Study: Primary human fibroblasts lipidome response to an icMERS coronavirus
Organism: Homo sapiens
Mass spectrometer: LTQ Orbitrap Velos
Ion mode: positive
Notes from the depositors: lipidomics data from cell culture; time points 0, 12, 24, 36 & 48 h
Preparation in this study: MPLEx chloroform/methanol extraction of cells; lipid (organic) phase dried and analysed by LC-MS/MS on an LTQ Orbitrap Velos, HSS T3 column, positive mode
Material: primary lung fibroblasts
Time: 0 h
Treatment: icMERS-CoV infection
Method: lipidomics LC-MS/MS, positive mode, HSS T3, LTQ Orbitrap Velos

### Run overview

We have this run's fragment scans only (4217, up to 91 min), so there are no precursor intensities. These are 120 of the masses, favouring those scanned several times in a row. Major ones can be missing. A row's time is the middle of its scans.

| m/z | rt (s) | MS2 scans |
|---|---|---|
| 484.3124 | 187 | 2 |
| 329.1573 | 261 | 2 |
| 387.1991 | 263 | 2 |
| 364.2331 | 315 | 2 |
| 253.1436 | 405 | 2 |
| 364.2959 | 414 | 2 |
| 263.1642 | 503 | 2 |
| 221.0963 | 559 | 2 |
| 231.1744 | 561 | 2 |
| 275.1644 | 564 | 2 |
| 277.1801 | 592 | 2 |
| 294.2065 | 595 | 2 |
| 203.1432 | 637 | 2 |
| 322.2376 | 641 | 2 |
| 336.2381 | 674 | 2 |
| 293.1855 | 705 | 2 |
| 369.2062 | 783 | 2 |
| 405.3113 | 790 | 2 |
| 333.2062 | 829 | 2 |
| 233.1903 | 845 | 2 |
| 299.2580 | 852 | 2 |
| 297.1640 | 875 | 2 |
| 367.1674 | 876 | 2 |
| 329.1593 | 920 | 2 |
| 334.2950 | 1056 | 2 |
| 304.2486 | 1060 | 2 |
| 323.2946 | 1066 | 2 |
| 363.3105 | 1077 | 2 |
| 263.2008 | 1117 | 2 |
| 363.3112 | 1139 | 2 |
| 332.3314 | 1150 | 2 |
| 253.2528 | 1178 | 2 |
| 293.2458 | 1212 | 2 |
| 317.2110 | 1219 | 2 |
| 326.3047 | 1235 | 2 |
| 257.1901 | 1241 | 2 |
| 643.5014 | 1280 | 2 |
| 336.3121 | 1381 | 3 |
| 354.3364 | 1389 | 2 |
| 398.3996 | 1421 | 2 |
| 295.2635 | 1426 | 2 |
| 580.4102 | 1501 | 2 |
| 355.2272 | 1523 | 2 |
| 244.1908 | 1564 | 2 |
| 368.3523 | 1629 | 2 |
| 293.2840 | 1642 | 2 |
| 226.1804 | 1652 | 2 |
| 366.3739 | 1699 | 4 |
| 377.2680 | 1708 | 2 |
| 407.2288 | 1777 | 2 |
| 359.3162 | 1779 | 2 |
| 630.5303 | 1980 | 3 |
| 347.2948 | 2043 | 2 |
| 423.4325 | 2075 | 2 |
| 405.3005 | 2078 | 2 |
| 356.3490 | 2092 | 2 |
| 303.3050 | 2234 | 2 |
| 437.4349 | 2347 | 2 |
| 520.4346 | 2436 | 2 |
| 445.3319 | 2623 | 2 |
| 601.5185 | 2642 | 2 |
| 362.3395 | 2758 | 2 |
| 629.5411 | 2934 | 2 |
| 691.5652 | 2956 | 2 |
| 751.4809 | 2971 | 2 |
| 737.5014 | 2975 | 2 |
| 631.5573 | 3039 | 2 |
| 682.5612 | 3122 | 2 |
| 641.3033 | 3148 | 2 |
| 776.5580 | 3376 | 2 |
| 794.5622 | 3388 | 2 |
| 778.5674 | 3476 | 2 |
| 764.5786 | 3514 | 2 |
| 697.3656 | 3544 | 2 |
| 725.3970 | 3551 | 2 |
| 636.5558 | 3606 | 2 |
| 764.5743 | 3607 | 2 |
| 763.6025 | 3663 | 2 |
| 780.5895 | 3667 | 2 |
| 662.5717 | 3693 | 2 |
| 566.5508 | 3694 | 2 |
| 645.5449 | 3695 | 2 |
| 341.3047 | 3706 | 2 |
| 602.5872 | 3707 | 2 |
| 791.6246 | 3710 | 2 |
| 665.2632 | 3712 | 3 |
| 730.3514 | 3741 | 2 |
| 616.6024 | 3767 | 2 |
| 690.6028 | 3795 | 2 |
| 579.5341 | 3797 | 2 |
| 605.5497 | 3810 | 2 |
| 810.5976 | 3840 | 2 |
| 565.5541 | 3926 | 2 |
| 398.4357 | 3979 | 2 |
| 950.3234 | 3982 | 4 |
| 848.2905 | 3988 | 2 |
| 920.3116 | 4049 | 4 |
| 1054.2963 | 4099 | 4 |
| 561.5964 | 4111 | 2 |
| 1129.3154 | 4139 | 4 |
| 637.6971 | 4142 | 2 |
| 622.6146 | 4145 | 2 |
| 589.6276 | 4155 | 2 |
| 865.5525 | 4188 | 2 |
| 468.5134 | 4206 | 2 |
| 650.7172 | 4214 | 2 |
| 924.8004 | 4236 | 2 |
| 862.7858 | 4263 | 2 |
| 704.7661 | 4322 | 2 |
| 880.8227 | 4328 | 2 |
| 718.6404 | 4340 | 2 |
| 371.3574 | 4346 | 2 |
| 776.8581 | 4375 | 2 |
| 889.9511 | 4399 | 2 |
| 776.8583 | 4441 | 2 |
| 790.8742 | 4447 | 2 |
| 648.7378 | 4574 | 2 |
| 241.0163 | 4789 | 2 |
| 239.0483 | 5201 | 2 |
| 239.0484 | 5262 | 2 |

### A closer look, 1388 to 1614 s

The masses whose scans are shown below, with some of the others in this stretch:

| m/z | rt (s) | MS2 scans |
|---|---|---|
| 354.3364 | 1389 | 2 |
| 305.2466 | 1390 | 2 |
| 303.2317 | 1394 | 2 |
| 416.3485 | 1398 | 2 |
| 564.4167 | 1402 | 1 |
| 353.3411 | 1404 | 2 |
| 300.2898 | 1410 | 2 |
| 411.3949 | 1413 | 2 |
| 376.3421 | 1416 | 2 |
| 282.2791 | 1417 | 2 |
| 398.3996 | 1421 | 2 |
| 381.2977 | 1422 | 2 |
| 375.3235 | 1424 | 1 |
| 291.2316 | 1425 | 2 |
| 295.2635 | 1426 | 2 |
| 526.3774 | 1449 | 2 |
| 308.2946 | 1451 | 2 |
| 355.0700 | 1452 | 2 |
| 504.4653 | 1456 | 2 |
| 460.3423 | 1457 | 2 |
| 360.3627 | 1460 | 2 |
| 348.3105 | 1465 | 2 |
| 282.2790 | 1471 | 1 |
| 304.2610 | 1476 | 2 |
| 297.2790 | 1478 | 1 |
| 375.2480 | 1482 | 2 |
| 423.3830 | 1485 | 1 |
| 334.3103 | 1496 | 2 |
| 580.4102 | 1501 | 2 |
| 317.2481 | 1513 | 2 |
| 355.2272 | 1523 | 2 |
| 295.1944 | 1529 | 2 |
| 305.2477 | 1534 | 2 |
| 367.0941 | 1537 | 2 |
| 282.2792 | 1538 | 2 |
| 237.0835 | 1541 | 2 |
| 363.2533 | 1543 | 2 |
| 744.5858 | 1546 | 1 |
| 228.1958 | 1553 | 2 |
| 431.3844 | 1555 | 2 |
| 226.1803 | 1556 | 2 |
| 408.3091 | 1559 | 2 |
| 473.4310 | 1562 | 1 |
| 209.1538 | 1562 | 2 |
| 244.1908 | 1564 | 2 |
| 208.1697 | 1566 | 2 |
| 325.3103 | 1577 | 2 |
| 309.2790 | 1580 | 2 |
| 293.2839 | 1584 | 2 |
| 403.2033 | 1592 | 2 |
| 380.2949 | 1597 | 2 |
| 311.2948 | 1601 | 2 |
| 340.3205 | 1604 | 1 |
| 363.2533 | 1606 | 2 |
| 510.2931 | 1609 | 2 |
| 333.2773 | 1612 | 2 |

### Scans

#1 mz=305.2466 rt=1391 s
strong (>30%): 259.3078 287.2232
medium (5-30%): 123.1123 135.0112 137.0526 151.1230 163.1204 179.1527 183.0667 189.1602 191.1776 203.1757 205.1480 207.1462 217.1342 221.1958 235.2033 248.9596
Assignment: The ion is C20H33O2+. This scan alone may not settle the call. Some main peaks are unassigned, so the spectrum may be mixed.

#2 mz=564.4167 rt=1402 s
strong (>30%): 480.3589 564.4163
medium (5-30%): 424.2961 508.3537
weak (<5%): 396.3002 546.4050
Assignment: Ion formula probably C35H54N3O3+. Estimated probability 0.52.
Peak formulas, by exact mass: 564.4163 C35H54N3O3+ (precursor); 508.3537 C31H46N3O3+ (loss of C4H8); 480.3589 C30H46N3O2+ (loss of C5H8O); 424.2961 C26H38N3O2+ (loss of C9H16O)

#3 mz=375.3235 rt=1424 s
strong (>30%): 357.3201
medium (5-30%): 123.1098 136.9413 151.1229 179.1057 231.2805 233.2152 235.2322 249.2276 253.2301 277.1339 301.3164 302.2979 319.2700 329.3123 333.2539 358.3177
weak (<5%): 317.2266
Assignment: Ion formula probably C23H44NaO2+. This ion alone may not settle the call. Some main peaks are unassigned, so the spectrum may be mixed.

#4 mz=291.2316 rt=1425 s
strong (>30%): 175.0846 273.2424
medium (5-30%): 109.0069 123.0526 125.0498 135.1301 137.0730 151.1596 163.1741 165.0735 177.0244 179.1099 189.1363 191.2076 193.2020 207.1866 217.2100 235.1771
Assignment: The ion is C19H31O2+. This scan alone may not settle the call. Some main peaks are unassigned, so the spectrum may be mixed.

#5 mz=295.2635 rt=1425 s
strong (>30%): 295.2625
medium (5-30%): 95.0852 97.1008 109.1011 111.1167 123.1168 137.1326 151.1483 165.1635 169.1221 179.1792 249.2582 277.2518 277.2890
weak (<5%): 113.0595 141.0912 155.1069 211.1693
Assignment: The ion is C19H35O2+. Estimated probability 0.99.
Peak formulas, by exact mass: 295.2625 C19H35O2+ (precursor); 277.2518 C19H33O+ (loss of H2O); 249.2582 C18H33+ (loss of CH2O2); 211.1693 C13H23O2+ (loss of C6H12); 179.1792 C13H23+ (loss of C6H12O2); 169.1221 C10H17O2+ (loss of C9H18); 165.1635 C12H21+ (loss of C7H14O2); 155.1069 C9H15O2+ (loss of C10H20); 151.1483 C11H19+ (loss of C8H16O2); 141.0912 C8H13O2+ (loss of C11H22); 137.1326 C10H17+ (loss of C9H18O2); 123.1168 C9H15+ (loss of C10H20O2); 113.0595 C6H9O2+ (loss of C13H26); 111.1167 C8H15+ (loss of C11H20O2); 109.1011 C8H13+ (loss of C11H22O2); 97.1008 C7H13+ (loss of C12H22O2); 95.0852 C7H11+

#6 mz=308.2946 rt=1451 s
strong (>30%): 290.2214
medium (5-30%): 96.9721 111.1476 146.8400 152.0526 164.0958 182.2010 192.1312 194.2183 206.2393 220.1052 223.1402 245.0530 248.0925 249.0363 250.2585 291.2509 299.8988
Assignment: The ion is C20H38NO+. This scan alone may not settle the call. Some main peaks are unassigned, so the spectrum may be mixed.

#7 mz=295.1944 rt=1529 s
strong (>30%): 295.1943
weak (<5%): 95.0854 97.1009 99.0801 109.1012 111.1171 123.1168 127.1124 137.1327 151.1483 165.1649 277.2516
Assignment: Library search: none. Formula candidates: C14H31O4S+ 0.45. Low-mass fragments fit 151.1483 C11H19+, 137.1327 C10H17+, 123.1168 C9H15+, 111.1171 C8H15+, 109.1012 C8H13+, 97.1009 C7H13+, 95.0854 C7H11+.

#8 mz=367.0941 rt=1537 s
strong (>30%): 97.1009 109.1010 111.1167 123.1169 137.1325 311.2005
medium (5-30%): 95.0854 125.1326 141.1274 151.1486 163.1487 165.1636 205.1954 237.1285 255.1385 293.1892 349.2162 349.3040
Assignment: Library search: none. No formula scored well. Low-mass fragments fit 165.1636 C12H21+, 163.1487 C12H19+, 151.1486 C11H19+, 141.1274 C9H17O+, 137.1325 C10H17+, 125.1326 C9H17+, 123.1169 C9H15+, 111.1167 C8H15+, 109.1010 C8H13+, 97.1009 C7H13+, 95.0854 C7H11+.

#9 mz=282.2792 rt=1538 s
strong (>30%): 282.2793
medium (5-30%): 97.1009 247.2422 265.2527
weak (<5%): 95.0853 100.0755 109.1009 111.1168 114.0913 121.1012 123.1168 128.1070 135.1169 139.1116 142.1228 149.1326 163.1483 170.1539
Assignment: A weak lead: FA 18:1 amide, C18H35NO, [M+H]+. Estimated probability 0.53.
Peak formulas, by exact mass: 282.2793 C18H36NO+ (precursor); 265.2527 C18H33O+ (loss of NH3); 247.2422 C18H31+ (loss of H2O + NH3); 170.1539 C10H20NO+ (loss of C8H16); 149.1326 C11H17+; 142.1228 C8H16NO+ (loss of C10H20); 139.1116 C9H15O+ (loss of C9H21N); 135.1169 C10H15+; 128.1070 C7H14NO+ (loss of C11H22); 123.1168 C9H15+ (loss of C9H21NO); 121.1012 C9H13+; 114.0913 C6H12NO+ (loss of C12H24); 111.1168 C8H15+ (loss of C10H21NO); 109.1009 C8H13+ (loss of C10H23NO); 100.0755 C5H10NO+ (loss of C13H26); 97.1009 C7H13+ (loss of C11H23NO); 95.0853 C7H11+ (loss of C11H25NO)

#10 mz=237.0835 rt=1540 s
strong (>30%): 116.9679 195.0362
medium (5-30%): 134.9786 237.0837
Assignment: Likely inorganic or metal-containing ion. Estimated probability 0.93.

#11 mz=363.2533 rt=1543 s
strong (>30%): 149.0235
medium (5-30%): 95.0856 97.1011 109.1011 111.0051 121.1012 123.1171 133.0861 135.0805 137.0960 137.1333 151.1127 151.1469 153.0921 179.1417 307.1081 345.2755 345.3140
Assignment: C22H35O4+; most likely C22H34O4 as [M+H]+. No structure assigned. Estimated probability 0.83.
Peak formulas, by exact mass: 151.1127 C10H15O+; 149.0235 C8H5O3+; 137.1333 C10H17+; 137.0960 C9H13O+; 135.0805 C9H11O+; 123.1171 C9H15+; 121.1012 C9H13+; 109.1011 C8H13+; 97.1011 C7H13+; 95.0856 C7H11+

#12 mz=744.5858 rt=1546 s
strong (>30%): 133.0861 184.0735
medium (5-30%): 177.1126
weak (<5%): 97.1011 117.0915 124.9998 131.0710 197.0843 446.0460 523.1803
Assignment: ether phosphatidylcholine; PC O-34:2; C42H82NO7P; [M+H]+. Sum composition; the individual chains are not resolved.
Peak formulas, by exact mass: 184.0735 C5H15NO4P+

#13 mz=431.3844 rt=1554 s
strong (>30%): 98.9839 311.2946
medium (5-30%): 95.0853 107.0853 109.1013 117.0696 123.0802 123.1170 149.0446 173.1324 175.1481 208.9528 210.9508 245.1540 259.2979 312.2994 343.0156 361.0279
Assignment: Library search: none. No formula scored well. Low-mass fragments fit 173.1324 C13H17+, 123.1170 C9H15+, 117.0696 C9H9+, 109.1013 C8H13+, 107.0853 C8H11+, 95.0853 C7H11+.

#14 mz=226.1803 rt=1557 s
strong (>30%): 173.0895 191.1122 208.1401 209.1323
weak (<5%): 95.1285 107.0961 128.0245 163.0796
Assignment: Ion formula probably C13H24NO2+. This ion alone may not settle the call. Some main peaks are unassigned, so the spectrum may be mixed.

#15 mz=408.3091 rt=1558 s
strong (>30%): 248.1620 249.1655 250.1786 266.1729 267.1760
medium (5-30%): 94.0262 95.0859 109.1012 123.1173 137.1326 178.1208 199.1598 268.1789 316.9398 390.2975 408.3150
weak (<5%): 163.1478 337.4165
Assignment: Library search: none. No formula scored well. Precursor loses H2O to 390.2975. Low-mass fragments fit 137.1326 C10H17+, 123.1173 C9H15+, 109.1012 C8H13+, 95.0859 C7H11+.

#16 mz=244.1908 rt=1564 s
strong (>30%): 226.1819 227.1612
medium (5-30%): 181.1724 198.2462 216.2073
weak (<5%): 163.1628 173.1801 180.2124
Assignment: Ion formula probably C13H26NO3+.

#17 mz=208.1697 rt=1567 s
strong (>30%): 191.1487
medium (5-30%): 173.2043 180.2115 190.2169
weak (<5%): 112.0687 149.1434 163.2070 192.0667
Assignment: Ion formula probably C13H22NO+. Some main peaks are unassigned, so the spectrum may be mixed.

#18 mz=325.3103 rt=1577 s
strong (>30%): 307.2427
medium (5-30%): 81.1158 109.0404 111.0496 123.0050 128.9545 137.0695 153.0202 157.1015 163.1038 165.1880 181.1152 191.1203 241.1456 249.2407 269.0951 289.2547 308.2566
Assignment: The ion is C21H41O2+. This scan alone may not settle the call. Some main peaks are unassigned, so the spectrum may be mixed.

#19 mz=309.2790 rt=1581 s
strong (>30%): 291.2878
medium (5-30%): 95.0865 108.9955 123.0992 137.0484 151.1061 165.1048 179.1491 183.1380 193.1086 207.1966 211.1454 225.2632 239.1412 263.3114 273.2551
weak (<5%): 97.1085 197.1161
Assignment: Ion formula probably C20H37O2+. Some main peaks are unassigned, so the spectrum may be mixed.

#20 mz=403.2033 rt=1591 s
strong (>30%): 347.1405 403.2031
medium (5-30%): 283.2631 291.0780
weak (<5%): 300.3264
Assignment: Ion formula probably C23H32O4P+. Estimated probability 0.67.
Peak formulas, by exact mass: 403.2031 C23H32O4P+ (precursor); 347.1405 C19H24O4P+ (loss of C4H8); 291.0780 C15H16O4P+ (loss of C8H16)
Candidates for C23H31O4P [M+H]+, with the chance of each: Cc1cc2c(c(C(C)(C)C)c1)OP(=O)(O)Oc1c(cc(C)cc1C(C)(C)C)C2, p=0.40; other, p=0.60

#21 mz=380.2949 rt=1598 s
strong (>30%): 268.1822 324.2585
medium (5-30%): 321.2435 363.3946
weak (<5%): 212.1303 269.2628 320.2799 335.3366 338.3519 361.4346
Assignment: The ion is C26H38NO+. This scan alone may not settle the call. Estimated probability 0.98.
Peak formulas, by exact mass: 268.1822 C19H24O+•

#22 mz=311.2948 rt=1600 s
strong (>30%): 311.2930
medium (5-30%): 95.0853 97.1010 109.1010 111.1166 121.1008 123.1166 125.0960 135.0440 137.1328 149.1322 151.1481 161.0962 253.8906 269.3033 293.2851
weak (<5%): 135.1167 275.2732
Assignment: C20H39O2+; most likely C20H38O2 as [M+H]+. No structure assigned. Estimated probability 0.74.
Peak formulas, by exact mass: 311.2930 C20H39O2+ (precursor); 293.2851 C20H37O+ (loss of H2O); 275.2732 C20H35+ (loss of 2 H2O); 151.1481 C11H19+ (loss of C9H20O2); 149.1322 C11H17+; 137.1328 C10H17+ (loss of C10H22O2); 135.1167 C10H15+; 125.0960 C8H13O+ (loss of C12H26O); 123.1166 C9H15+ (loss of C11H24O2); 121.1008 C9H13+; 111.1166 C8H15+; 109.1010 C8H13+; 97.1010 C7H13+; 95.0853 C7H11+

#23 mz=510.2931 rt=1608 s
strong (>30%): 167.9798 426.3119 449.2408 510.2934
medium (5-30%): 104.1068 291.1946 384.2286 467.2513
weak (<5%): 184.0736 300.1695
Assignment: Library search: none. Formula candidates: C27H41N3NaO5+ 0.09. Low-mass fragments fit 104.1068 C5H14NO+.

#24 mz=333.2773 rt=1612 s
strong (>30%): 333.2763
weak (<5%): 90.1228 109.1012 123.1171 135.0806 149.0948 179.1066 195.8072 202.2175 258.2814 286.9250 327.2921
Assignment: Ion formula probably C20H38NaO2+. This ion alone may not settle the call.

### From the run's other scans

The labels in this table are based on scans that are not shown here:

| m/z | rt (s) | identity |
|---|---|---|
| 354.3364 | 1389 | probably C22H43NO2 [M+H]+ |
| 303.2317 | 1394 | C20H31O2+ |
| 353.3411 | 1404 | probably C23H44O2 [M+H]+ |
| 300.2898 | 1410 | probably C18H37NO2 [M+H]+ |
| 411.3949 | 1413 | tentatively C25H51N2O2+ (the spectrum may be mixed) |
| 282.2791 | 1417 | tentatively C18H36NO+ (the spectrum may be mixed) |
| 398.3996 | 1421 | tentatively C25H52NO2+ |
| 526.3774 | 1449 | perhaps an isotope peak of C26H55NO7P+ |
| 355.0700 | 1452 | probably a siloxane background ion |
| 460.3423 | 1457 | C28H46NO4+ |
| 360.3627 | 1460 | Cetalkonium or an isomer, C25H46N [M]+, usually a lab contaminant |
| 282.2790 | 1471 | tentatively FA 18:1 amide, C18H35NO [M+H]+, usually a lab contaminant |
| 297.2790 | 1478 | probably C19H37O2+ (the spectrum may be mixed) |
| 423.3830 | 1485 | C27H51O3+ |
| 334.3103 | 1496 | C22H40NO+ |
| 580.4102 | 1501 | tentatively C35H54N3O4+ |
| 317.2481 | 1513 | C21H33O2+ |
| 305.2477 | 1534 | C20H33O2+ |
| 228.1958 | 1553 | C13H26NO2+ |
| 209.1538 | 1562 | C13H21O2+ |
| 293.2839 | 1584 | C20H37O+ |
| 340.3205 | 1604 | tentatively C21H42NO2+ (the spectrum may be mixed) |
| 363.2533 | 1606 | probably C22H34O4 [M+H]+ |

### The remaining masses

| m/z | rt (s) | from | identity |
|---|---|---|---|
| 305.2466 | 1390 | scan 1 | probably C20H33O2+ (the spectrum may be mixed) |
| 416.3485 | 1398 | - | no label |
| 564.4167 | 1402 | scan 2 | tentatively C35H54N3O3+ |
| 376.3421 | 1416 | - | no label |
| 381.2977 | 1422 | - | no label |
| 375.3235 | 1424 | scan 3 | tentatively C23H44NaO2+ (the spectrum may be mixed) |
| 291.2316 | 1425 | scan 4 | probably C19H31O2+ (the spectrum may be mixed) |
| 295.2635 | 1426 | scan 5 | C19H35O2+ |
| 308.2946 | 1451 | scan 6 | probably C20H38NO+ (the spectrum may be mixed) |
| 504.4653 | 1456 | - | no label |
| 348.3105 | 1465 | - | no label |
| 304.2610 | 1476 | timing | probably [M+Na]+ of the molecule that gives 282.2790 (tentatively FA 18:1 amide), usually a lab contaminant |
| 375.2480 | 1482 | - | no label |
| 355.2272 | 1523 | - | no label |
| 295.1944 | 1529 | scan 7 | no label |
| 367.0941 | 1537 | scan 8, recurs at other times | no label (perhaps background, or a peak's tail) |
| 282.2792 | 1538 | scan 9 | tentatively FA 18:1 amide, C18H35NO [M+H]+, usually a lab contaminant |
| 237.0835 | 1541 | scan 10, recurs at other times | probably an inorganic or metal-containing ion (perhaps background, or a peak's tail) |
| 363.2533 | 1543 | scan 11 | probably C22H34O4 [M+H]+ |
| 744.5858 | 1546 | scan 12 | PC O-34:2, C42H82NO7P [M+H]+ |
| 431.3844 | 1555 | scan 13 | no label |
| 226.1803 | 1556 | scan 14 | tentatively C13H24NO2+ (the spectrum may be mixed) |
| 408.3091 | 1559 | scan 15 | no label |
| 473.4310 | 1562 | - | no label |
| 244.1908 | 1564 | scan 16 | tentatively C13H26NO3+ |
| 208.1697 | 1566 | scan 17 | tentatively C13H22NO+ (the spectrum may be mixed) |
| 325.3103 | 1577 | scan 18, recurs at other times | probably C21H41O2+ (the spectrum may be mixed) (perhaps background, or a peak's tail) |
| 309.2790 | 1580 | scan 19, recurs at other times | tentatively C20H37O2+ (the spectrum may be mixed) (perhaps background, or a peak's tail) |
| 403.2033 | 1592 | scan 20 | tentatively C23H32O4P+ |
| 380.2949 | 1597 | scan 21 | probably C26H38NO+ |
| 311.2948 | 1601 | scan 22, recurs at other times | probably C20H38O2 [M+H]+ (perhaps background, or a peak's tail) |
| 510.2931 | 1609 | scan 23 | no label |
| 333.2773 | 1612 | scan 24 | tentatively C20H38NaO2+ |

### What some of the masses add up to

- At 1471 s, 2 masses probably come from one molecule, tentatively FA 18:1 amide (C18H35NO), usually a lab contaminant: 282.2790 [M+H]+ and 304.2610 [M+Na]+.